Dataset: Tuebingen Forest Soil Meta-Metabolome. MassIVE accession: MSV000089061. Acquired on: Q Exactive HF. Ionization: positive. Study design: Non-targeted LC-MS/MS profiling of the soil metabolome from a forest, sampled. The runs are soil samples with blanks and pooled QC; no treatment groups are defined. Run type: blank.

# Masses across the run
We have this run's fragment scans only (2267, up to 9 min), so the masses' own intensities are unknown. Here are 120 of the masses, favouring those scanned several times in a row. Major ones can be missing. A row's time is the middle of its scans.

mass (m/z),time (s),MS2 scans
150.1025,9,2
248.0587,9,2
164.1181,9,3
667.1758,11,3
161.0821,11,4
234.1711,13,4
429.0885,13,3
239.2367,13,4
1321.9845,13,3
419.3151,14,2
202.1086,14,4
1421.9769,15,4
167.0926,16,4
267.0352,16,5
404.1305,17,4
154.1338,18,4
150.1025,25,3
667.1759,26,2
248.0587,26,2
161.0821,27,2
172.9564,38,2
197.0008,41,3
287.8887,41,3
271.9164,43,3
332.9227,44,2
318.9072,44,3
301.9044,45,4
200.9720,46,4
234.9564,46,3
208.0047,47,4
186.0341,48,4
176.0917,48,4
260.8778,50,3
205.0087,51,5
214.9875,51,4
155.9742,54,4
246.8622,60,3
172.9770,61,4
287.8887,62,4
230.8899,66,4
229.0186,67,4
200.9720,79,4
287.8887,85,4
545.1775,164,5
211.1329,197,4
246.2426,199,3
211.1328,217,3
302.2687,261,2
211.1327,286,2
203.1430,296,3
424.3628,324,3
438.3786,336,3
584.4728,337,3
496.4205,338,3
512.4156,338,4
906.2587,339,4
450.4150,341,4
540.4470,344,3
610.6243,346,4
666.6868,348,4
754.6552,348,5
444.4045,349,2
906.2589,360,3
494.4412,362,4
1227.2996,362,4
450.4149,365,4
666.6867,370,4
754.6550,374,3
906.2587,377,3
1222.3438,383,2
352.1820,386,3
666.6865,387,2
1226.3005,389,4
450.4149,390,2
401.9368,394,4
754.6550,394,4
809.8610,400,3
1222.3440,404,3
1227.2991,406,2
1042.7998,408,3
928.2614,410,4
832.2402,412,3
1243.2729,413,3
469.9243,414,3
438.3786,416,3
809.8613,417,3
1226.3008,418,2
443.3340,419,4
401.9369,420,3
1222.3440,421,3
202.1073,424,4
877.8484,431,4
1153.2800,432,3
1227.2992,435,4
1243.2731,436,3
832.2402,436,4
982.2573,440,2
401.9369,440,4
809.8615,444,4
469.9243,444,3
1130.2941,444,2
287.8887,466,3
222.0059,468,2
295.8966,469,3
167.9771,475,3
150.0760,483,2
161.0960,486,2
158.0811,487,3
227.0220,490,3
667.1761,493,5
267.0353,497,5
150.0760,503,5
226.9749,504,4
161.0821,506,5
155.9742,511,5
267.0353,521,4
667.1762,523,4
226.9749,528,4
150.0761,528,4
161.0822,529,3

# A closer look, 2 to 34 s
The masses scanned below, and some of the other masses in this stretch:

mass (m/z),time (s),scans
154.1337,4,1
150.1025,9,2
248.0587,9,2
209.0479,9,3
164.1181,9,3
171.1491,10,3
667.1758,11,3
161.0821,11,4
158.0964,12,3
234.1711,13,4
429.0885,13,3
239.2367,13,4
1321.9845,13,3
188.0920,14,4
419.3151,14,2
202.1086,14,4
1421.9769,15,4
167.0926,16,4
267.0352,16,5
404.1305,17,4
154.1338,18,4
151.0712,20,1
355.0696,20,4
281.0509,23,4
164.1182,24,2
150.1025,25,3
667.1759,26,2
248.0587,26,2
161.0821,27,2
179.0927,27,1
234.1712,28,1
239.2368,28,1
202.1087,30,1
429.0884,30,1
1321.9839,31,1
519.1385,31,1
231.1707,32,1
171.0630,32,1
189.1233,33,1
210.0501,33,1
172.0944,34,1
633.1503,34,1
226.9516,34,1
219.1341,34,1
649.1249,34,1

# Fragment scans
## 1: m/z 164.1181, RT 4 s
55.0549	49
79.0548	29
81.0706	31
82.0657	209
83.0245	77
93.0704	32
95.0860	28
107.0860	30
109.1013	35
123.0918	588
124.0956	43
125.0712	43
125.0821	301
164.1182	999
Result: Tentative composition C9H14N3+. Estimated probability 0.79.
Assigned peaks:
m/z 55.0549 C4H7+
m/z 79.0548 C6H7+
m/z 81.0706 C6H9+
m/z 82.0657 C5H8N+
m/z 93.0704 C7H9+
m/z 95.0860 C7H11+
m/z 107.0860 C8H11+
m/z 109.1013 C8H13+
m/z 123.0918 C7H11N2+
m/z 164.1182 precursor

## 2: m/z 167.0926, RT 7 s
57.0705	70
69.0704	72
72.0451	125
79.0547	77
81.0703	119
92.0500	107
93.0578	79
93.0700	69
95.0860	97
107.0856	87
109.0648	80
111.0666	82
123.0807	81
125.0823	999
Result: Likely formula C7H10N4O ([M+H]+, ion C7H11N4O+). Estimated probability 0.84.
Assigned peaks:
m/z 57.0705 C4H9+
m/z 69.0704 C5H9+
m/z 72.0451 C3H6NO+
m/z 92.0500 C6H6N+
m/z 111.0666 C4H7N4+
m/z 125.0823 C5H9N4+

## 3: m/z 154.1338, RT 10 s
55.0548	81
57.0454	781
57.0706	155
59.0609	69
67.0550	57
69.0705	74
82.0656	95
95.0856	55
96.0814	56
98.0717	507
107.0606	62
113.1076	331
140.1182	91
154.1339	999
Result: Tentative composition C8H16N3+. Estimated probability 0.80.
Assigned peaks:
m/z 55.0548 C4H7+
m/z 57.0454 C2H5N2+
m/z 57.0706 C4H9+
m/z 59.0609 C2H7N2+
m/z 67.0550 C5H7+
m/z 69.0705 C5H9+
m/z 82.0656 C5H8N+
m/z 95.0856 C7H11+
m/z 96.0814 C6H10N+
m/z 98.0717 C4H8N3+
m/z 113.1076 C6H13N2+
m/z 140.1182 C7H14N3+
m/z 154.1339 precursor

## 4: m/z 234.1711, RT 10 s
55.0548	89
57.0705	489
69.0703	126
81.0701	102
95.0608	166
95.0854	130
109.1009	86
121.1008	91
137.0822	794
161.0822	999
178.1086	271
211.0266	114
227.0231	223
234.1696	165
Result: Likely formula C12H19N5 ([M+H]+, ion C12H20N5+). Estimated probability 0.72.
Assigned peaks:
m/z 55.0548 C4H7+
m/z 57.0705 C4H9+
m/z 69.0703 C5H9+
m/z 81.0701 C6H9+
m/z 95.0608 C5H7N2+
m/z 95.0854 C7H11+
m/z 109.1009 C8H13+
m/z 121.1008 C9H13+
m/z 137.0822 C6H9N4+
m/z 161.0822 C8H9N4+
m/z 178.1086 C8H12N5+
m/z 234.1696 precursor

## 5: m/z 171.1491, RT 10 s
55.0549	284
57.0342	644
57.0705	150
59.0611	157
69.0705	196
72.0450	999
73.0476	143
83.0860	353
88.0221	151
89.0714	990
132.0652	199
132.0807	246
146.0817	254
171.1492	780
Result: Likely formula C9H18N2O ([M+H]+, ion C9H19N2O+). Estimated probability 0.74.
Assigned peaks:
m/z 55.0549 C4H7+
m/z 57.0342 C3H5O+
m/z 57.0705 C4H9+
m/z 59.0611 C2H7N2+
m/z 69.0705 C5H9+
m/z 72.0450 C3H6NO+
m/z 83.0860 C6H11+
m/z 89.0714 C3H9N2O+
m/z 171.1492 precursor

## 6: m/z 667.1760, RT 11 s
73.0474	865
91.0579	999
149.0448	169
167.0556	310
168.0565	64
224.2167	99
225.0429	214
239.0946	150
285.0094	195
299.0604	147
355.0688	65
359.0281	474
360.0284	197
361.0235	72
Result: Reads as siloxane background ion. Estimated probability 0.95.

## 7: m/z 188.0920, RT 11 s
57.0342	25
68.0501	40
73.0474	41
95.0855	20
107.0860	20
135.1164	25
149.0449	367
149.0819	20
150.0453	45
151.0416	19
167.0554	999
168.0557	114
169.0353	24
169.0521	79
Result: Reads as siloxane background ion. Estimated probability 0.95.

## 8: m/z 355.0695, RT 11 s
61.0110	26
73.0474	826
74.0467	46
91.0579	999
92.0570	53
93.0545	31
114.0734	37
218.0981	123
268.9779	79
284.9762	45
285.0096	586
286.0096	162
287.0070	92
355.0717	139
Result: Reads as siloxane background ion. Estimated probability 0.95.

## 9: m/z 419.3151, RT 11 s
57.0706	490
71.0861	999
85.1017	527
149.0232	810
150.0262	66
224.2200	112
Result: Likely formula C26H42O4 ([M+H]+, ion C26H43O4+). Estimated probability 0.98.
Assigned peaks:
m/z 57.0706 C4H9+
m/z 71.0861 C5H11+
m/z 85.1017 C6H13+
m/z 149.0232 C8H5O3+

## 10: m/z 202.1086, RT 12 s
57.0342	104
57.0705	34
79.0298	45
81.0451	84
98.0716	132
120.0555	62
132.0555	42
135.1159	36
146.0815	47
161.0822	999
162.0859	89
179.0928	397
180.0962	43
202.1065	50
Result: Tentative composition C10H12N5+. Estimated probability 0.86.
Assigned peaks:
m/z 79.0298 C4H3N2+
m/z 81.0451 C4H5N2+
m/z 98.0716 C4H8N3+
m/z 120.0555 C6H6N3+
m/z 132.0555 C7H6N3+
m/z 161.0822 C8H9N4+

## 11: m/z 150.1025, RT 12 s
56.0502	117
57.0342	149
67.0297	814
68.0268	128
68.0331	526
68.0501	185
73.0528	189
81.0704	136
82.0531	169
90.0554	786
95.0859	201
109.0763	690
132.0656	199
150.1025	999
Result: Tentative composition C8H12N3+. Estimated probability 0.65.
Assigned peaks:
m/z 56.0502 C3H6N+
m/z 67.0297 C3H3N2+
m/z 68.0501 C4H6N+
m/z 81.0704 C6H9+
m/z 95.0859 C7H11+
m/z 109.0763 C6H9N2+
m/z 150.1025 precursor

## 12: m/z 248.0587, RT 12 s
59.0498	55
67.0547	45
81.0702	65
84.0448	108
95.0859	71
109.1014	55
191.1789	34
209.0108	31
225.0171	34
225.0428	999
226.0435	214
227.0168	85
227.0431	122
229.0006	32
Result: Reads as siloxane background ion. Estimated probability 0.95.

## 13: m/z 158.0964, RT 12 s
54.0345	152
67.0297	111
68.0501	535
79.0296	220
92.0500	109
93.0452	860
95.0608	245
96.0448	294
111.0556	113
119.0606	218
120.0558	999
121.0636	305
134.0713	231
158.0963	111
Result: Fragments with one fitting formula: 92.0500 C6H6N+. No confident formula. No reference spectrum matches.

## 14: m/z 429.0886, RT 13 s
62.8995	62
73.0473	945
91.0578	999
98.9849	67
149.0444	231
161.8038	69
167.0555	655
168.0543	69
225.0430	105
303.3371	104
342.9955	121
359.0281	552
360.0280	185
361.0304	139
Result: Reads as siloxane background ion. Estimated probability 0.95.

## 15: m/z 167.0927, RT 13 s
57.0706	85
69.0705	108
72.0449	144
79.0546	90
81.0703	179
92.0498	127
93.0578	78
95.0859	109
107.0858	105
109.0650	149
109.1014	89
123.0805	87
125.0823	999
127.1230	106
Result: Likely formula C7H10N4O ([M+H]+, ion C7H11N4O+). Estimated probability 0.84.
Assigned peaks:
m/z 57.0706 C4H9+
m/z 69.0705 C5H9+
m/z 72.0449 C3H6NO+
m/z 92.0498 C6H6N+
m/z 125.0823 C5H9N4+

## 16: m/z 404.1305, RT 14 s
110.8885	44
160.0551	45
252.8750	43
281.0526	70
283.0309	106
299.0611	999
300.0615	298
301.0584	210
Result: Reads as siloxane background ion. Estimated probability 0.95.

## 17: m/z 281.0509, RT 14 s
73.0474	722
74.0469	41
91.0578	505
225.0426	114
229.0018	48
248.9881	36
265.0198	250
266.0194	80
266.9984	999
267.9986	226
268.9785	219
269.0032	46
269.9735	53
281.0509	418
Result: Reads as siloxane background ion. Estimated probability 0.95.

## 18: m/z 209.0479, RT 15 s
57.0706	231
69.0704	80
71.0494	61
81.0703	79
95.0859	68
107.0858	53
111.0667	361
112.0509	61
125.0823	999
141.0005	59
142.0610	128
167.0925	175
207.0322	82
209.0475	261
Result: Fragments with one fitting formula: 111.0667 C4H7N4+, 81.0703 C6H9+, 71.0494 C4H7O+, 69.0704 C5H9+. No confident formula. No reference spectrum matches.

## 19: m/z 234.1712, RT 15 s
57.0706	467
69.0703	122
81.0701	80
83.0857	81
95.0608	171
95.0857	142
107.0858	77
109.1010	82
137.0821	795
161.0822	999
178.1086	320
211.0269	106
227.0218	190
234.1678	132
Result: Likely formula C12H19N5 ([M+H]+, ion C12H20N5+). Estimated probability 0.72.
Assigned peaks:
m/z 57.0706 C4H9+
m/z 69.0703 C5H9+
m/z 81.0701 C6H9+
m/z 83.0857 C6H11+
m/z 95.0608 C5H7N2+
m/z 95.0857 C7H11+
m/z 107.0858 C8H11+
m/z 109.1010 C8H13+
m/z 137.0821 C6H9N4+
m/z 161.0822 C8H9N4+
m/z 178.1086 C8H12N5+

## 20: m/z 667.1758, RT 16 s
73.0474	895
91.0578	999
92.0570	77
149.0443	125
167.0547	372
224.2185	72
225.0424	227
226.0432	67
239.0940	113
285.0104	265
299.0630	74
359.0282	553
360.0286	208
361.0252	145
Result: Reads as siloxane background ion. Estimated probability 0.95.

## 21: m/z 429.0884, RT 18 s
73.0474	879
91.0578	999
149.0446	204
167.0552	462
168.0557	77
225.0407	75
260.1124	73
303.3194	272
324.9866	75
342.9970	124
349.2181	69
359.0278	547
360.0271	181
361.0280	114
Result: Reads as siloxane background ion. Estimated probability 0.95.

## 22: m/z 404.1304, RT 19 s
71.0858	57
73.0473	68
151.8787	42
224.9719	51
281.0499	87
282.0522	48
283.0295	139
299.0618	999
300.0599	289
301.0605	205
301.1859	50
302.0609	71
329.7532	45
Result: Reads as siloxane background ion. Estimated probability 0.95.

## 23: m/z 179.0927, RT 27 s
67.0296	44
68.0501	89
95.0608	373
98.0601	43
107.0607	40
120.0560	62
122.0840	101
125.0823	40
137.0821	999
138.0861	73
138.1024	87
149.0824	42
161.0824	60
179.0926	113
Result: The ion is C8H11N4O+. Estimated probability 1.00.
Assigned peaks:
m/z 67.0296 C3H3N2+
m/z 68.0501 C4H6N+
m/z 95.0608 C5H7N2+
m/z 98.0601 C5H8NO+
m/z 107.0607 C6H7N2+
m/z 120.0560 C6H6N3+
m/z 122.0840 C7H10N2+•
m/z 137.0821 C6H9N4+
m/z 149.0824 C7H9N4+
m/z 161.0824 C8H9N4+
m/z 179.0926 precursor

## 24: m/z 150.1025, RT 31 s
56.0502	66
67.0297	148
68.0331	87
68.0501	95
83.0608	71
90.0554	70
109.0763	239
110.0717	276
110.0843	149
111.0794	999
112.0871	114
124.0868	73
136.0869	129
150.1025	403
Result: Likely formula C8H11N3 ([M+H]+, ion C8H12N3+). Estimated probability 0.71.
Assigned peaks:
m/z 56.0502 C3H6N+
m/z 67.0297 C3H3N2+
m/z 68.0501 C4H6N+
m/z 83.0608 C4H7N2+
m/z 109.0763 C6H9N2+
m/z 110.0717 C5H8N3+
m/z 112.0871 C5H10N3+
m/z 124.0868 C6H10N3+
m/z 136.0869 C7H10N3+
m/z 150.1025 precursor

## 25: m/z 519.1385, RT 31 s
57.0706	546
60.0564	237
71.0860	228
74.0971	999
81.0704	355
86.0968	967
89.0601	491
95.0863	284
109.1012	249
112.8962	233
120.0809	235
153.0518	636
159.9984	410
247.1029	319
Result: Fragments with one fitting formula: 120.0809 C8H10N+, 109.1012 C8H13+, 89.0601 C4H9O2+, 86.0968 C5H12N+, 81.0704 C6H9+, 71.0860 C5H11+. No confident formula. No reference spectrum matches.

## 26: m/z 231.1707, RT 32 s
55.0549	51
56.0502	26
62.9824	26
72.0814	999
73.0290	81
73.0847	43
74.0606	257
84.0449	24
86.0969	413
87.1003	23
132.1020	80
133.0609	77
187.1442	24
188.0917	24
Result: Likely formula C11H22N2O3 ([M+H]+, ion C11H23N2O3+). Estimated probability 0.96.
Assigned peaks:
m/z 55.0549 C4H7+
m/z 72.0814 C4H10N+
m/z 73.0290 C3H5O2+
m/z 74.0606 C3H8NO+
m/z 86.0969 C5H12N+
m/z 132.1020 C6H14NO2+
m/z 133.0609 C4H9N2O3+

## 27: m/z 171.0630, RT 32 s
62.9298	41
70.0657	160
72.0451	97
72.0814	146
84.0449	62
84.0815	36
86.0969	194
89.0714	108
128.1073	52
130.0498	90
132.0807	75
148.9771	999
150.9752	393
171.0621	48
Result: Fragments with one fitting formula: 130.0498 C5H8NO3+, 89.0714 C3H9N2O+. No confident formula. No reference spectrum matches.

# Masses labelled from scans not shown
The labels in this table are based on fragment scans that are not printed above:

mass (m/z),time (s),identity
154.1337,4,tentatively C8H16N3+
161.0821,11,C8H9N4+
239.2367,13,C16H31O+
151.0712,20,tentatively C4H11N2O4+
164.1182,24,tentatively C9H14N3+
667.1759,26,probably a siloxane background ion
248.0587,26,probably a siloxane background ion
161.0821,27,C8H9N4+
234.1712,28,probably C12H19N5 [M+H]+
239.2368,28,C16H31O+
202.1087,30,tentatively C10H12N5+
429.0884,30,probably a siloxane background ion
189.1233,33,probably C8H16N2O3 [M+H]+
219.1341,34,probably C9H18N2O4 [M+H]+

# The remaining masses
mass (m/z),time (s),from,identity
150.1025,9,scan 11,tentatively C8H12N3+
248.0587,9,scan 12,probably a siloxane background ion
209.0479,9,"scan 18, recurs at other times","unknown (perhaps background, or a peak's tail)"
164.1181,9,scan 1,tentatively C9H14N3+
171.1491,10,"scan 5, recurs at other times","probably C9H18N2O [M+H]+ (perhaps background, or a peak's tail)"
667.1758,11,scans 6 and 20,probably a siloxane background ion
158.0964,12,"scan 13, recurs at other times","unknown (perhaps background, or a peak's tail)"
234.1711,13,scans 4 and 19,probably C12H19N5 [M+H]+
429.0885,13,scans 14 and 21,probably a siloxane background ion
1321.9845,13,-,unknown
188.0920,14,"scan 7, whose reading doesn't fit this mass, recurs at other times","unknown (perhaps background, or a peak's tail)"
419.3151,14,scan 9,probably C26H42O4 [M+H]+
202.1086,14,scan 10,tentatively C10H12N5+
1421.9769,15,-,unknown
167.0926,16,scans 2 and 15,probably C7H10N4O [M+H]+
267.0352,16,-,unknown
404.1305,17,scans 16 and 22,probably a siloxane background ion
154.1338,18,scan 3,tentatively C8H16N3+
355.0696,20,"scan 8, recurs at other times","probably a siloxane background ion (perhaps background, or a peak's tail)"
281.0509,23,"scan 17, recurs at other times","probably a siloxane background ion (perhaps background, or a peak's tail)"
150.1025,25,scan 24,probably C8H11N3 [M+H]+
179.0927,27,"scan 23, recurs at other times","C8H11N4O+ (perhaps background, or a peak's tail)"
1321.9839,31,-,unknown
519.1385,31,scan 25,unknown
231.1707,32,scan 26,probably C11H22N2O3 [M+H]+
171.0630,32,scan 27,unknown
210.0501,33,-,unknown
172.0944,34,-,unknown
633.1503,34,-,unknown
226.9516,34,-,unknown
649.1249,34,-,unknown